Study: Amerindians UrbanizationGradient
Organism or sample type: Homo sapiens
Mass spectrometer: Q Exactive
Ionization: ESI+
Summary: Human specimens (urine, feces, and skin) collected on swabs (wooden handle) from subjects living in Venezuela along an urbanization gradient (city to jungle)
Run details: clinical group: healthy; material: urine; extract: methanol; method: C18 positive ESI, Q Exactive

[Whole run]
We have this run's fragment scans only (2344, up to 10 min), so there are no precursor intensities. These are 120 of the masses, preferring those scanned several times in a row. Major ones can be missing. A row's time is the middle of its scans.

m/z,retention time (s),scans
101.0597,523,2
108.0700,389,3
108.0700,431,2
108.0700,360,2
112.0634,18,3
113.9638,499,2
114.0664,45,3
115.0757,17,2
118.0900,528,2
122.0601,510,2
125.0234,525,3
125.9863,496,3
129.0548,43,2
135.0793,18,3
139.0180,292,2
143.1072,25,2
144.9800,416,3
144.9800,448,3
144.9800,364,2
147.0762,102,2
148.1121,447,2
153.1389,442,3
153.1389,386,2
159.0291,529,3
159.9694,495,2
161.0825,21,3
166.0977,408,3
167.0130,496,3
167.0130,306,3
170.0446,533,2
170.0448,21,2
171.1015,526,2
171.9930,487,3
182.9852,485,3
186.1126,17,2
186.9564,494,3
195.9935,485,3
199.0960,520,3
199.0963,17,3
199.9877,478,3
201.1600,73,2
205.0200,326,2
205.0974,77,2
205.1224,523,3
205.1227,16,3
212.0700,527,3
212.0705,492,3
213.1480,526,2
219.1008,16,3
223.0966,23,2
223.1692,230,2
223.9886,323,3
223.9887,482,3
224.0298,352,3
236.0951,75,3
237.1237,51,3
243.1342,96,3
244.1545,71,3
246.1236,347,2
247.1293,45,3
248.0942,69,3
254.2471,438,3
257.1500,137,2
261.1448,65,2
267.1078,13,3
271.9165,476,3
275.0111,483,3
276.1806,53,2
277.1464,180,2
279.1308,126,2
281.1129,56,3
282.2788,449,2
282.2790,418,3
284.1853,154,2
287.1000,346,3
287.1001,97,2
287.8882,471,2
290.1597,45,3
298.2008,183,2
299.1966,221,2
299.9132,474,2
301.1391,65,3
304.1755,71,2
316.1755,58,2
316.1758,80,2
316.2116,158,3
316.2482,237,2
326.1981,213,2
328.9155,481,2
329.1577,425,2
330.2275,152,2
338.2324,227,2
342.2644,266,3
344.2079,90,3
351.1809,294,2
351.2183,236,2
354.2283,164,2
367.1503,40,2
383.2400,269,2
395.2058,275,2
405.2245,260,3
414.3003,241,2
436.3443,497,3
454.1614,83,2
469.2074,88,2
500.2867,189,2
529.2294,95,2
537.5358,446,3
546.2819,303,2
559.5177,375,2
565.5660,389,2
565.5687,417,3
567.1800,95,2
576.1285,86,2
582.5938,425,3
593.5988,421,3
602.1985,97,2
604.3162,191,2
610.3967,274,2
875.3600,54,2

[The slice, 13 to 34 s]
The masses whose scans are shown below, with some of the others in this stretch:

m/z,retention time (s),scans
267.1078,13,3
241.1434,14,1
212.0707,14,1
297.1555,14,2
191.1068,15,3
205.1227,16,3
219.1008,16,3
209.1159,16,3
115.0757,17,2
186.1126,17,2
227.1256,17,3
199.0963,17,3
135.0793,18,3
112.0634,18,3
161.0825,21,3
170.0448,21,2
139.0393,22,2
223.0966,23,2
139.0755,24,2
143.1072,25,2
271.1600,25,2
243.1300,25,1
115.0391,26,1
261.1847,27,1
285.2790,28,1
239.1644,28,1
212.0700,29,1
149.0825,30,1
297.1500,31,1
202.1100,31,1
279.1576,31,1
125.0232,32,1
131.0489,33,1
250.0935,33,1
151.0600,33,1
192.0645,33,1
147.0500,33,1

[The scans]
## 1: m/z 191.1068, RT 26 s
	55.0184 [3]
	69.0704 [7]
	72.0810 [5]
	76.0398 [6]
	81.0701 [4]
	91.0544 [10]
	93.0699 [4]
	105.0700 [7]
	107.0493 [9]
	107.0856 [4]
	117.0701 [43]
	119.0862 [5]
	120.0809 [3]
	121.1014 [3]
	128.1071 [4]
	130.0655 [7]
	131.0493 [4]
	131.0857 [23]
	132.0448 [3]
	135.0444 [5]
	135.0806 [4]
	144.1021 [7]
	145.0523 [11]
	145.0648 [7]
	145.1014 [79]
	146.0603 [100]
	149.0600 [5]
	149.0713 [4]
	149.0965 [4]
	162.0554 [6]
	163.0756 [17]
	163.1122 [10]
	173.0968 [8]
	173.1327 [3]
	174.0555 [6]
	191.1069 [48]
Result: Ion formula C12H15O2+; adduct and structure open.
Possible structures (probability):
Ligustilide, CCCC=C1OC(=O)C2=C1CCC=C2 as [M+H]+ (8%)
2-[4-oxo-5-[(Z)-pent-2-enyl]cyclopent-2-en-1-yl]acetic acid, CCC=CCC1C(=O)C=CC1CC(=O)O as [M+H-H2O]+ (4%)
something else (88%)
Fragment ions:
191.1069 = C12H15O2+ precursor
173.0968 = C12H13O+ (loss of H2O)
163.1122 = C11H15O+ (loss of CO)
163.0756 = C10H11O2+ (loss of C2H4)
149.0600 = C9H9O2+ (loss of C3H6)
145.1014 = C11H13+ (loss of CH2O2)
145.0648 = C10H9O+ (loss of C2H6O)
135.0444 = C8H7O2+ (loss of C4H8)
131.0857 = C10H11+ (loss of C2H4O2)
131.0493 = C9H7O+ (loss of C3H8O)
119.0862 = C9H11+ (loss of C3H4O2)
117.0701 = C9H9+ (loss of C3H6O2)
107.0856 = C8H11+ (loss of C4H4O2)
107.0493 = C7H7O+ (loss of C5H8O)
105.0700 = C8H9+ (loss of C4H6O2)
91.0544 = C7H7+
69.0704 = C5H9+

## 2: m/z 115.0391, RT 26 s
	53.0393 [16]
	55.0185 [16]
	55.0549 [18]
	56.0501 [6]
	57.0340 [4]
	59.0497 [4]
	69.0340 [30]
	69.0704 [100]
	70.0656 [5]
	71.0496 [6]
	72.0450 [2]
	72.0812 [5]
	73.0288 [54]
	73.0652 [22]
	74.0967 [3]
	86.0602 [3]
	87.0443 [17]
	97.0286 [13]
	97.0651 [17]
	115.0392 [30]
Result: C5H7O3+; most likely C5H6O3 as [M+H]+. No structure assigned.
Possible structures for C5H6O3 [M+H]+ (probability):
CC1=C(O)C(=O)CO1 (13%)
2,3,4-Pentanetrione, CC(=O)C(=O)C(C)=O (4%)
something else (83%)
Fragment ions:
115.0392 = C5H7O3+ precursor
97.0286 = C5H5O2+ (loss of H2O)
87.0443 = C4H7O2+ (loss of CO)
73.0288 = C3H5O2+ (loss of C2H2O)
71.0496 = C4H7O+ (loss of CO2)
69.0340 = C4H5O+ (loss of CH2O2)
59.0497 = C3H7O+ (loss of C2O2)
55.0185 = C3H3O+ (loss of C2H4O2)
53.0393 = C4H5+ (loss of CH2O3)

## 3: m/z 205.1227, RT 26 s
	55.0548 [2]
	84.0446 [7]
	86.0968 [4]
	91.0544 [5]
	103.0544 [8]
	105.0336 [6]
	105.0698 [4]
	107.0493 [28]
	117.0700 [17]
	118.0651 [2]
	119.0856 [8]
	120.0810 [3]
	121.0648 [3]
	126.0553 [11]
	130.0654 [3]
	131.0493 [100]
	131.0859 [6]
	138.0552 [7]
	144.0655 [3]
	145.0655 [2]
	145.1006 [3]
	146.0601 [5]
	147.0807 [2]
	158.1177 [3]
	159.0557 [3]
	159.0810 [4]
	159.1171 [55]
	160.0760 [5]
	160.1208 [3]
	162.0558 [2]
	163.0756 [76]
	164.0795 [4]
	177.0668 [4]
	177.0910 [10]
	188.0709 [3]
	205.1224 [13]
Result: Ion formula C13H17O2+; adduct and structure open.
Possible structures (probability):
2-Hydroxyibuprofen, CC(C(=O)O)c1ccc(CC(C)(C)O)cc1 as [M+H-H2O]+ (28%)
3-Isovalidene-3alpha,4-dihydrophthalide, CC(C)CC=C1OC(=O)C2=CC=CCC12 as [M+H]+ (5%)
something else (67%)
Fragment ions:
205.1224 = C13H17O2+ precursor
177.0910 = C11H13O2+ (loss of C2H4)
163.0756 = C10H11O2+ (loss of C3H6)
159.1171 = C12H15+ (loss of CH2O2)
131.0859 = C10H11+ (loss of C3H6O2)
131.0493 = C9H7O+ (loss of C4H10O)
119.0856 = C9H11+ (loss of C4H6O2)
117.0700 = C9H9+ (loss of C4H8O2)
107.0493 = C7H7O+ (loss of C6H10O)
105.0336 = C7H5O+
103.0544 = C8H7+
91.0544 = C7H7+

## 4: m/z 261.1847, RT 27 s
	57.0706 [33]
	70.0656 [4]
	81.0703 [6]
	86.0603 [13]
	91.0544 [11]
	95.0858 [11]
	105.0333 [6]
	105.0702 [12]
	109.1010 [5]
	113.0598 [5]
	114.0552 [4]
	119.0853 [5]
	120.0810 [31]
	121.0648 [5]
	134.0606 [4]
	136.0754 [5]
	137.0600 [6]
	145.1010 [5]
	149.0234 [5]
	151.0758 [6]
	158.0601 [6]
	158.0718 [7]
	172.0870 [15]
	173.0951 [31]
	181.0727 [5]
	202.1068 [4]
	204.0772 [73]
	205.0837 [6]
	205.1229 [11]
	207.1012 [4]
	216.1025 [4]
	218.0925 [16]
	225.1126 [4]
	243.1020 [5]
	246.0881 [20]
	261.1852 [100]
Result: Neutral losses: C4H8 to 205.1229. Low-mass fragments fit 145.1010 C11H13+, 121.0648 C8H9O+, 119.0853 C9H11+, 113.0598 C6H9O2+, 109.1010 C8H13+, 105.0702 C8H9+, 95.0858 C7H11+, 91.0544 C7H7+, 81.0703 C6H9+, 70.0656 C4H8N+, 57.0706 C4H9+. No confident formula. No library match.

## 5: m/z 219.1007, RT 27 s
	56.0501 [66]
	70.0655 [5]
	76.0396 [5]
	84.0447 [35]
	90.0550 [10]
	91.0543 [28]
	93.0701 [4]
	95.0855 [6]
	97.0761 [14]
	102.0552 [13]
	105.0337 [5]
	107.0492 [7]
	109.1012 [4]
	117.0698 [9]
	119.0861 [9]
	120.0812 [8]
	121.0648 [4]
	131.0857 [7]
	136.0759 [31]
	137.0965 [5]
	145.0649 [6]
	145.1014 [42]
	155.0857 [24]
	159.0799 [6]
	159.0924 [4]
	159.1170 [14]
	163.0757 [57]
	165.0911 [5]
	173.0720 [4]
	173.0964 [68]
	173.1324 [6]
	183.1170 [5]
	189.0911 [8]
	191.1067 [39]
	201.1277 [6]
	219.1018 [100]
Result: Neutral losses: CO to 191.1067, CH2O2 to 173.0964, CH2O2 + H2O to 155.0857, C2H2O3 to 145.1014. Low-mass fragments fit 159.1170 C12H15+, 159.0924 C10H11N2+, 155.0857 C12H11+, 145.1014 C11H13+, 137.0965 C9H13O+, 131.0857 C10H11+, 121.0648 C8H9O+, 119.0861 C9H11+, 117.0698 C9H9+, 109.1012 C8H13+, 107.0492 C7H7O+, 97.0761 C5H9N2+, 95.0855 C7H11+, 93.0701 C7H9+, 91.0543 C7H7+, 84.0447 C4H6NO+, 70.0655 C4H8N+, 56.0501 C3H6N+. Possible markers: 91.0543 (benzyl or tropylium), 84.0447 (glutamate or glutamine fragment). No confident formula. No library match.

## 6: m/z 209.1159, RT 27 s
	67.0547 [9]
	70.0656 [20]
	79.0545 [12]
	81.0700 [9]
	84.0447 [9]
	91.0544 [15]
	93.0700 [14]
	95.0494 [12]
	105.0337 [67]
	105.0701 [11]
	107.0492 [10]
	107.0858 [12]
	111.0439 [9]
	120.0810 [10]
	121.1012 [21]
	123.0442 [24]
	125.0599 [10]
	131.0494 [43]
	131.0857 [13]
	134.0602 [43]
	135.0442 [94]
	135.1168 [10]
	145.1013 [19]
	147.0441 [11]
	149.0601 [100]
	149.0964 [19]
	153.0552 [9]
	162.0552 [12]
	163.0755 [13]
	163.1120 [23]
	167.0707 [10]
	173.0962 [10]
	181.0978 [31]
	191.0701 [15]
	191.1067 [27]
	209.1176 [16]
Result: Low-mass fragments fit 163.1120 C11H15O+, 153.0552 C8H9O3+, 149.0964 C10H13O+, 145.1013 C11H13+, 135.1168 C10H15+, 131.0857 C10H11+, 125.0599 C7H9O2+, 123.0442 C7H7O2+, 121.1012 C9H13+, 107.0858 C8H11+, 107.0492 C7H7O+, 105.0701 C8H9+, 95.0494 C6H7O+, 93.0700 C7H9+, 91.0544 C7H7+, 81.0700 C6H9+, 79.0545 C6H7+, 70.0656 C4H8N+, 67.0547 C5H7+. Possible markers: 70.0656 (proline immonium). No confident formula. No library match.

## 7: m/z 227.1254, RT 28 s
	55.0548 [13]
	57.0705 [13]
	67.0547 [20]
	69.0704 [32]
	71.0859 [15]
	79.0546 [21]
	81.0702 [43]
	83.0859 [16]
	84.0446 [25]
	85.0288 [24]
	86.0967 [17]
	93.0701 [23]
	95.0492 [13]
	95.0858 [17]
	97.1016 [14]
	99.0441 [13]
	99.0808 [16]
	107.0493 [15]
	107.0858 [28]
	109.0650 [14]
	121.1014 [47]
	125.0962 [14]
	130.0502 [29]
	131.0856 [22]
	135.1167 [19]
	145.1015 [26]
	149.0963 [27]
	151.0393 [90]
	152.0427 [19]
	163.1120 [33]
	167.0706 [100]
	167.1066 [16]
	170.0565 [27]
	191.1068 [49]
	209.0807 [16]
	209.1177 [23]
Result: Low-mass fragments fit 99.0808 C6H11O+, 97.1016 C7H13+, 86.0967 C5H12N+, 83.0859 C6H11+, 71.0859 C5H11+, 69.0704 C5H9+, 57.0705 C4H9+, 55.0548 C4H7+. Possible markers: 86.0967 (leucine or isoleucine immonium). No confident formula. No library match.

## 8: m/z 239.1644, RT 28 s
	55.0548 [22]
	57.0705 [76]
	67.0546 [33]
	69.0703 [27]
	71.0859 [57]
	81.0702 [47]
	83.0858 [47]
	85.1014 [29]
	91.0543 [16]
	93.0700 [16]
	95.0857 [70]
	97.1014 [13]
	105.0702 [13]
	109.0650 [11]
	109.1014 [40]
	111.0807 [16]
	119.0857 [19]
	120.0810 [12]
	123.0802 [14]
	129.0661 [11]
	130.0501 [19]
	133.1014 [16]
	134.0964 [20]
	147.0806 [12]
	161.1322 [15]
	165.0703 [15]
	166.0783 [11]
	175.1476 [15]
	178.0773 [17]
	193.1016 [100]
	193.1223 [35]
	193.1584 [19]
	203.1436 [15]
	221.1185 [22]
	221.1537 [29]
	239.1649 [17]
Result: Neutral losses: H2O to 221.1537, 2 H2O to 203.1436, CH2O2 to 193.1584, C2H6O to 193.1223. Low-mass fragments fit 161.1322 C12H17+, 133.1014 C10H13+, 119.0857 C9H11+, 111.0807 C7H11O+, 109.1014 C8H13+, 109.0650 C7H9O+, 105.0702 C8H9+, 97.1014 C7H13+, 95.0857 C7H11+, 93.0700 C7H9+, 91.0543 C7H7+, 85.1014 C6H13+, 83.0858 C6H11+, 81.0702 C6H9+, 71.0859 C5H11+, 69.0703 C5H9+, 67.0546 C5H7+, 57.0705 C4H9+, 55.0548 C4H7+. Possible markers: 91.0543 (benzyl or tropylium). No confident formula. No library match.

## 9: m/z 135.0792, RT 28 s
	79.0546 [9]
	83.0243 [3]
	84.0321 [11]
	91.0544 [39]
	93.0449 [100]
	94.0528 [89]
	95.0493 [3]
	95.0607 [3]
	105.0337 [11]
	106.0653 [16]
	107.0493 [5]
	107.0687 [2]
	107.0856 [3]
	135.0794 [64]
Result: Low-mass fragments fit 107.0493 C7H7O+, 106.0653 C7H8N+, 93.0449 C5H5N2+, 91.0544 C7H7+, 79.0546 C6H7+. Possible markers: 91.0544 (benzyl or tropylium). No confident formula. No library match.

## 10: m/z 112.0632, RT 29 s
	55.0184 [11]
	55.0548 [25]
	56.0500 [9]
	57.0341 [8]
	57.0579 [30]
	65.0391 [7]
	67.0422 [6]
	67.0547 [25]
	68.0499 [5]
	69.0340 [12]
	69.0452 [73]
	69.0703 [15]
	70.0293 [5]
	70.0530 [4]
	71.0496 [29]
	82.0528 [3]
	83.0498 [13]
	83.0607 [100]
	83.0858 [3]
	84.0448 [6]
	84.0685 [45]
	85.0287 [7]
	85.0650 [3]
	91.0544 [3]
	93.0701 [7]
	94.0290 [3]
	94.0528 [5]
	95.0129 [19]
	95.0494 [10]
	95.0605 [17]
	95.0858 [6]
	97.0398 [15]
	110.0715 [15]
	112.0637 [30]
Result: Neutral losses: CO to 84.0685. Low-mass fragments fit 97.0398 C4H5N2O+, 95.0605 C5H7N2+, 84.0448 C4H6NO+, 83.0607 C4H7N2+, 83.0498 C5H7O+, 71.0496 C4H7O+, 69.0452 C3H5N2+, 69.0340 C4H5O+, 68.0499 C4H6N+, 67.0547 C5H7+, 65.0391 C5H5+, 57.0341 C3H5O+, 56.0500 C3H6N+, 55.0548 C4H7+, 55.0184 C3H3O+. No confident formula. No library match.

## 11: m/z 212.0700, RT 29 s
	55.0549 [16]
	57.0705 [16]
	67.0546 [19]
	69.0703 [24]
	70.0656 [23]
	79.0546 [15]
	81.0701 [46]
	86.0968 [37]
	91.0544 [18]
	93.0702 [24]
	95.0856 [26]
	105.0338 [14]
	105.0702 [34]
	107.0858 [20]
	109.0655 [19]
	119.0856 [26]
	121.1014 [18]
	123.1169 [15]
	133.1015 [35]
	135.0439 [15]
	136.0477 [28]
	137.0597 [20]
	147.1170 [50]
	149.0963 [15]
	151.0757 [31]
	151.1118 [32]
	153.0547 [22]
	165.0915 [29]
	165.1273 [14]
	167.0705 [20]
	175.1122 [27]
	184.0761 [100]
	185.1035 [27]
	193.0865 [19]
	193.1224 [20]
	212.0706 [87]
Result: Neutral losses: CO to 184.0761. Low-mass fragments fit 149.0963 C10H13O+, 133.1015 C10H13+, 119.0856 C9H11+, 109.0655 C7H9O+, 105.0702 C8H9+, 93.0702 C7H9+, 91.0544 C7H7+, 86.0968 C5H12N+, 81.0701 C6H9+, 79.0546 C6H7+, 70.0656 C4H8N+, 69.0703 C5H9+, 67.0546 C5H7+, 57.0705 C4H9+, 55.0549 C4H7+. Possible markers: 91.0544 (benzyl or tropylium), 70.0656 (proline immonium). No confident formula. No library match.

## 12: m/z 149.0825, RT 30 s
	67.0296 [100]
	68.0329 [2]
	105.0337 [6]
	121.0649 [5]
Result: Low-mass fragments fit 67.0296 C3H3N2+. Ranked ion formulas (unconfirmed): C7H9N4+ 0.40. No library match.

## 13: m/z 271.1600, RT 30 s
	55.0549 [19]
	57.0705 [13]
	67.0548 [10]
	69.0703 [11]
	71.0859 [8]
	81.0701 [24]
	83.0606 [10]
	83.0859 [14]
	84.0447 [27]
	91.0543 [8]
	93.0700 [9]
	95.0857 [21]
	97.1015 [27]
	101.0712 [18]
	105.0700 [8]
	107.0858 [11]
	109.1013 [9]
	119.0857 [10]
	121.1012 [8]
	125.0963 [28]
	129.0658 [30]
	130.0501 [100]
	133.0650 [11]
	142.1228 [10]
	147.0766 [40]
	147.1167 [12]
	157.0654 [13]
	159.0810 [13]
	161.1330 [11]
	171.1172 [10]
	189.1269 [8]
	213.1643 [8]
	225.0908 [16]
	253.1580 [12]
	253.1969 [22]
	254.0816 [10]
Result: Low-mass fragments fit 142.1228 C8H16NO+, 101.0712 C4H9N2O+, 84.0447 C4H6NO+, 83.0606 C4H7N2+, 71.0859 C5H11+, 69.0703 C5H9+, 67.0548 C5H7+, 57.0705 C4H9+, 55.0549 C4H7+. Possible markers: 84.0447 (glutamate or glutamine fragment). No confident formula. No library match.

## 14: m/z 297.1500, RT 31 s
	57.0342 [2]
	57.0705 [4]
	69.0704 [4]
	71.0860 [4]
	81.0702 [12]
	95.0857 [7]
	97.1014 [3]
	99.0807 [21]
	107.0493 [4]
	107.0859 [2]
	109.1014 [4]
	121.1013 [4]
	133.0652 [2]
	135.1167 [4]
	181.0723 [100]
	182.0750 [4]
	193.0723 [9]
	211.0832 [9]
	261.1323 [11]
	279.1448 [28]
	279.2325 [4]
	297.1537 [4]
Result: Low-mass fragments fit 99.0807 C6H11O+, 95.0857 C7H11+, 81.0702 C6H9+. No confident formula. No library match.

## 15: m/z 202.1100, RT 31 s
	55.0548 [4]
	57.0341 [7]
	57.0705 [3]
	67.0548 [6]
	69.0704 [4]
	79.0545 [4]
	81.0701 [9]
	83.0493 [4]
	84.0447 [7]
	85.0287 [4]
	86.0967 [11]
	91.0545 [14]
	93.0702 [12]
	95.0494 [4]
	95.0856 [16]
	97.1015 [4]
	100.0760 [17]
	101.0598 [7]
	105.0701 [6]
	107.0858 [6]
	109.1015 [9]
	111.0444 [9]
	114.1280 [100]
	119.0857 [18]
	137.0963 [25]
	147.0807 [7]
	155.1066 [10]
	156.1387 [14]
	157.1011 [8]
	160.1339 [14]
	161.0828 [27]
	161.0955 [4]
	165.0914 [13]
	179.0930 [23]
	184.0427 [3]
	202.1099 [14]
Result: Tentative composition C10H12N5+. A better scan would help confirm this. Some main peaks are unassigned, so the spectrum may be mixed.

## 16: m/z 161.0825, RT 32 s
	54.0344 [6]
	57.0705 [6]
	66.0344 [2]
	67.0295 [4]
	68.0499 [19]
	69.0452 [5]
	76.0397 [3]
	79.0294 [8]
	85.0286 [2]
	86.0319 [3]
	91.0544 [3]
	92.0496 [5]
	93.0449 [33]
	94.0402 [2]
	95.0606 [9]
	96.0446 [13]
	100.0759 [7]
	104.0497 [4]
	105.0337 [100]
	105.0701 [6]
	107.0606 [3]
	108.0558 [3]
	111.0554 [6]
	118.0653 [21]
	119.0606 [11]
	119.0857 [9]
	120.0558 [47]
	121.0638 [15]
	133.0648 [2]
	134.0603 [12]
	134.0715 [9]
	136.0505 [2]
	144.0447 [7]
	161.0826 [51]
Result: Tentative composition C8H9N4+.

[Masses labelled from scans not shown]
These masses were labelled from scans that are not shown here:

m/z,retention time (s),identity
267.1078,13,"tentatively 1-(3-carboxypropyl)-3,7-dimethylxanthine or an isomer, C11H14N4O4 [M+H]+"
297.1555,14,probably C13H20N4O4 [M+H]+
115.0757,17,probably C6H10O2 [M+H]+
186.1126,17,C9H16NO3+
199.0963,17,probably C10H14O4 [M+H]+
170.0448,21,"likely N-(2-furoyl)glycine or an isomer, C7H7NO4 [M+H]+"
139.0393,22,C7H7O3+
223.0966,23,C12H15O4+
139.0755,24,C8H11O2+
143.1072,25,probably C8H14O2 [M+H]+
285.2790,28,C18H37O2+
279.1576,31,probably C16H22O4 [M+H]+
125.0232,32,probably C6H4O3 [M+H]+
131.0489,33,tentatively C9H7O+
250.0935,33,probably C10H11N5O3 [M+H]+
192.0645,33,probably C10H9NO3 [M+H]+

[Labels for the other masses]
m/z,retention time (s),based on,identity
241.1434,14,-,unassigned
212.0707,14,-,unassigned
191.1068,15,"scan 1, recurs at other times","C12H15O2+ (perhaps background, or a peak's tail)"
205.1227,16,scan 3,C13H17O2+
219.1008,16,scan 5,unassigned
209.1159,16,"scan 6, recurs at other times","unassigned (perhaps background, or a peak's tail)"
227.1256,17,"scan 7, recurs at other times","unassigned (perhaps background, or a peak's tail)"
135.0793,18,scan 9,unassigned
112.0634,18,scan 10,unassigned
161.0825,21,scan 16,tentatively C8H9N4+
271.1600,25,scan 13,unassigned
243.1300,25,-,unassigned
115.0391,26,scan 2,probably C5H6O3 [M+H]+
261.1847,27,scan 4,unassigned
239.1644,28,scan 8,unassigned
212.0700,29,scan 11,unassigned
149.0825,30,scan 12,unassigned
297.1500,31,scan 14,unassigned
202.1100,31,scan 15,tentatively C10H12N5+ (the spectrum may be mixed)
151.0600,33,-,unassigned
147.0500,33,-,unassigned